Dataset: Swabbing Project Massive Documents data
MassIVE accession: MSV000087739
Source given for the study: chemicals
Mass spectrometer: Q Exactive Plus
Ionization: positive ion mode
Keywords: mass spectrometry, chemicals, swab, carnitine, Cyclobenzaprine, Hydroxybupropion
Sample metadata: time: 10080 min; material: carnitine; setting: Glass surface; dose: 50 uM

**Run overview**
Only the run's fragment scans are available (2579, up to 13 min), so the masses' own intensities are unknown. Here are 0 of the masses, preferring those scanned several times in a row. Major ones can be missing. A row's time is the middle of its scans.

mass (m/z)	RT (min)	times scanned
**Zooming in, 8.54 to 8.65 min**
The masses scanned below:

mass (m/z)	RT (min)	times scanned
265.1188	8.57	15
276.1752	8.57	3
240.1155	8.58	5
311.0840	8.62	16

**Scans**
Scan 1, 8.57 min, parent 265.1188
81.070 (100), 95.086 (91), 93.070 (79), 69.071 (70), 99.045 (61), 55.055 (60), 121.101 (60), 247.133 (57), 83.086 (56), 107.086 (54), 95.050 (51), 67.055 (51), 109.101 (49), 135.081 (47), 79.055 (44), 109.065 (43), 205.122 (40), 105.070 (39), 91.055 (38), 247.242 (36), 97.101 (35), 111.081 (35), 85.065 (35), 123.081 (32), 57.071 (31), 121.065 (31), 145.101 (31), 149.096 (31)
[M+H]+ of C13H16N2O4, probably Phenylacetylglutamine, NC(=O)CCC(NC(=O)Cc1ccccc1)C(=O)O. Estimated probability 0.75. Likely class: Carboxylic acids and derivatives. A better scan would help confirm this.
Peak assignments:
- 55.055 = C4H7+
- 57.071 = C4H9+
- 67.055 = C5H7+
- 69.071 = C5H9+
- 79.055 = C6H7+
- 81.070 = C6H9+
- 83.086 = C6H11+
- 85.065 = C5H9O+
- 91.055 = C7H7+ benzyl/tropylium
- 93.070 = C7H9+
- 95.050 = C6H7O+
- 95.086 = C7H11+
- 97.101 = C7H13+
- 99.045 = C5H7O2+
- 105.070 = C8H9+
- 107.086 = C8H11+
- 109.065 = C7H9O+
- 109.101 = C8H13+
- 111.081 = C7H11O+
- 121.065 = C8H9O+
- 123.081 = C8H11O+
- 135.081 = C9H11O+
- 145.101 = C11H13+
- 149.096 = C10H13O+
Ranked candidates for C13H16N2O4 [M+H]+:
- Phenylacetylglutamine, NC(=O)CCC(NC(=O)Cc1ccccc1)C(=O)O, p=75%
- not listed, p=25%

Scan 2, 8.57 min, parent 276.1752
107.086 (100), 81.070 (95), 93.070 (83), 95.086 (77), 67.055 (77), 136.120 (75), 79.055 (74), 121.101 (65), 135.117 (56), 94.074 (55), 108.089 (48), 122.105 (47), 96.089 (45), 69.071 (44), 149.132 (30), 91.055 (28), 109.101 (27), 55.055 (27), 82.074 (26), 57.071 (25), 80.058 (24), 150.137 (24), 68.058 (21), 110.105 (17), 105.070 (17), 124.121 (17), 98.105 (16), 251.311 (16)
Composition C20H22N+; not identified further. A better scan would help confirm this. Estimated probability 0.96.
Peak assignments:
- 55.055 = C4H7+
- 57.071 = C4H9+
- 67.055 = C5H7+
- 69.071 = C5H9+
- 79.055 = C6H7+
- 81.070 = C6H9+
- 91.055 = C7H7+
- 93.070 = C7H9+
- 95.086 = C7H11+
- 105.070 = C8H9+
- 107.086 = C8H11+
- 109.101 = C8H13+
- 135.117 = C10H15+
- 149.132 = C11H17+

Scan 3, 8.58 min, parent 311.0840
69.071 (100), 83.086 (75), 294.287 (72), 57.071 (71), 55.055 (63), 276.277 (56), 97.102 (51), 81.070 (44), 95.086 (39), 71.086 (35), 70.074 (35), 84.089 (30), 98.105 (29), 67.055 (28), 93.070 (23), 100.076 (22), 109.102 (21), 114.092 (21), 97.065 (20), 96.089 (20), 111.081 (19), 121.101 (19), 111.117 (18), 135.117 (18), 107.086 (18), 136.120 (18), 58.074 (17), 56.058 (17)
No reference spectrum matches. Formula: undetermined. Low-mass fragments fit 109.102 C8H13+, 107.086 C8H11+, 97.102 C7H13+, 95.086 C7H11+, 93.070 C7H9+, 83.086 C6H11+, 81.070 C6H9+, 71.086 C5H11+, 69.071 C5H9+, 67.055 C5H7+, 57.071 C4H9+, 55.055 C4H7+.

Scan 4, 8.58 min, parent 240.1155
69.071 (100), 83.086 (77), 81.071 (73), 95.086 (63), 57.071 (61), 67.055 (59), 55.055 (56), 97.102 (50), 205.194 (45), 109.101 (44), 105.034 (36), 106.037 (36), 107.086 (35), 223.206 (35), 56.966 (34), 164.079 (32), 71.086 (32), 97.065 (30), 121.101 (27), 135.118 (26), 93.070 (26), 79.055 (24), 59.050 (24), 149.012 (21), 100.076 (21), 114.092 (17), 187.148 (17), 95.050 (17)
Tentative composition C13H19ClNO+. A better scan would help confirm this. Estimated probability 0.74.
Peak assignments:
- 55.055 = C4H7+
- 57.071 = C4H9+
- 59.050 = C3H7O+
- 67.055 = C5H7+
- 69.071 = C5H9+
- 71.086 = C5H11+
- 79.055 = C6H7+
- 81.071 = C6H9+
- 83.086 = C6H11+
- 93.070 = C7H9+
- 95.050 = C6H7O+
- 95.086 = C7H11+
- 97.065 = C6H9O+
- 97.102 = C7H13+
- 100.076 = C5H10NO+
- 105.034 = C7H5O+
- 107.086 = C8H11+
- 109.101 = C8H13+
- 114.092 = C6H12NO+
- 135.118 = C10H15+

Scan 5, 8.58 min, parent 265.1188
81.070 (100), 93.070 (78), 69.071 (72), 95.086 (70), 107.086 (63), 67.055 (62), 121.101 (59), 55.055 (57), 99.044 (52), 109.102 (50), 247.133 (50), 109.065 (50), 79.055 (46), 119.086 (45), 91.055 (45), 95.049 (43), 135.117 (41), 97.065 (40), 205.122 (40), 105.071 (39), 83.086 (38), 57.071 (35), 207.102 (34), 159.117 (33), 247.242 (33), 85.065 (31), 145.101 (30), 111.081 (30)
[M+H]+ of C13H16N2O4, probably Phenylacetylglutamine, NC(=O)CCC(NC(=O)Cc1ccccc1)C(=O)O. Estimated probability 0.75. Likely class: Carboxylic acids and derivatives. A better scan would help confirm this.
Peak assignments:
- 55.055 = C4H7+
- 57.071 = C4H9+
- 67.055 = C5H7+
- 69.071 = C5H9+
- 79.055 = C6H7+
- 81.070 = C6H9+
- 83.086 = C6H11+
- 85.065 = C5H9O+
- 91.055 = C7H7+ benzyl/tropylium
- 93.070 = C7H9+
- 95.049 = C6H7O+
- 95.086 = C7H11+
- 97.065 = C6H9O+
- 99.044 = C5H7O2+
- 105.071 = C8H9+
- 107.086 = C8H11+
- 109.065 = C7H9O+
- 109.102 = C8H13+
- 111.081 = C7H11O+
- 119.086 = C9H11+
- 135.117 = C10H15+
- 145.101 = C11H13+
- 159.117 = C12H15+
- 207.102 = C12H15O3+
Ranked candidates for C13H16N2O4 [M+H]+:
- Phenylacetylglutamine, NC(=O)CCC(NC(=O)Cc1ccccc1)C(=O)O, p=75%
- not listed, p=25%

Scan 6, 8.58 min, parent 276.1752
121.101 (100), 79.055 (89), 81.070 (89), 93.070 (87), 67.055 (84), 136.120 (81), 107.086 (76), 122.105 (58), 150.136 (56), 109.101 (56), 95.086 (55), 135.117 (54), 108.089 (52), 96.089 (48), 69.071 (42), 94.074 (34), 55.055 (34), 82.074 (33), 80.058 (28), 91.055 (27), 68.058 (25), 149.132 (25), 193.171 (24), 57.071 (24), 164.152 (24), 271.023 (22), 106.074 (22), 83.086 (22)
Composition C20H22N+; not identified further. A better scan would help confirm this. Estimated probability 0.96.
Peak assignments:
- 55.055 = C4H7+
- 57.071 = C4H9+
- 67.055 = C5H7+
- 69.071 = C5H9+
- 79.055 = C6H7+
- 81.070 = C6H9+
- 83.086 = C6H11+
- 91.055 = C7H7+
- 93.070 = C7H9+
- 95.086 = C7H11+
- 107.086 = C8H11+
- 109.101 = C8H13+
- 135.117 = C10H15+
- 149.132 = C11H17+

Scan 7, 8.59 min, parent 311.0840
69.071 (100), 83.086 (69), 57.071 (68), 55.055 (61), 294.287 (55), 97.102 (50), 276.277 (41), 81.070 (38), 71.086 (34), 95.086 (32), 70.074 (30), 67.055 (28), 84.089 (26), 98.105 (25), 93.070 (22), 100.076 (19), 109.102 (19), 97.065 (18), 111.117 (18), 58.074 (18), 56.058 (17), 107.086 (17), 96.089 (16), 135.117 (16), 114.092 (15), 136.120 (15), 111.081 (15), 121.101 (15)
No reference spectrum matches. Formula: undetermined. Low-mass fragments fit 109.102 C8H13+, 107.086 C8H11+, 97.102 C7H13+, 95.086 C7H11+, 93.070 C7H9+, 83.086 C6H11+, 81.070 C6H9+, 71.086 C5H11+, 69.071 C5H9+, 67.055 C5H7+, 57.071 C4H9+, 55.055 C4H7+.

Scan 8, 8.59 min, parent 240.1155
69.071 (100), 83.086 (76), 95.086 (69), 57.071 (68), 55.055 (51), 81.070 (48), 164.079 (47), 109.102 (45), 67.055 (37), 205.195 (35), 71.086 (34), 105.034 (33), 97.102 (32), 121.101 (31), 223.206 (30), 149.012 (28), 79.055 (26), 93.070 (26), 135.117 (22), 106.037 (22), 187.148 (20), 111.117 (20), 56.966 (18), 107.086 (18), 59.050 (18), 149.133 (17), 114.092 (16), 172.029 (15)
Tentative composition C13H19ClNO+. A better scan would help confirm this. Estimated probability 0.74.
Peak assignments:
- 55.055 = C4H7+
- 57.071 = C4H9+
- 59.050 = C3H7O+
- 67.055 = C5H7+
- 69.071 = C5H9+
- 71.086 = C5H11+
- 79.055 = C6H7+
- 81.070 = C6H9+
- 83.086 = C6H11+
- 93.070 = C7H9+
- 95.086 = C7H11+
- 97.102 = C7H13+
- 105.034 = C7H5O+
- 107.086 = C8H11+
- 109.102 = C8H13+
- 111.117 = C8H15+
- 114.092 = C6H12NO+
- 135.117 = C10H15+
- 149.133 = C11H17+

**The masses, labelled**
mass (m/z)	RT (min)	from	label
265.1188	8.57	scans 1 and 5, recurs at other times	likely Phenylacetylglutamine, C13H16N2O4 [M+H]+ (perhaps background, or a peak's tail)
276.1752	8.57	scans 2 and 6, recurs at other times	probably C20H22N+ (perhaps background, or a peak's tail)
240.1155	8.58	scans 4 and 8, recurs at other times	tentatively C13H19ClNO+ (perhaps background, or a peak's tail)
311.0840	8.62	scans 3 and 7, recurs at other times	unknown (perhaps background, or a peak's tail)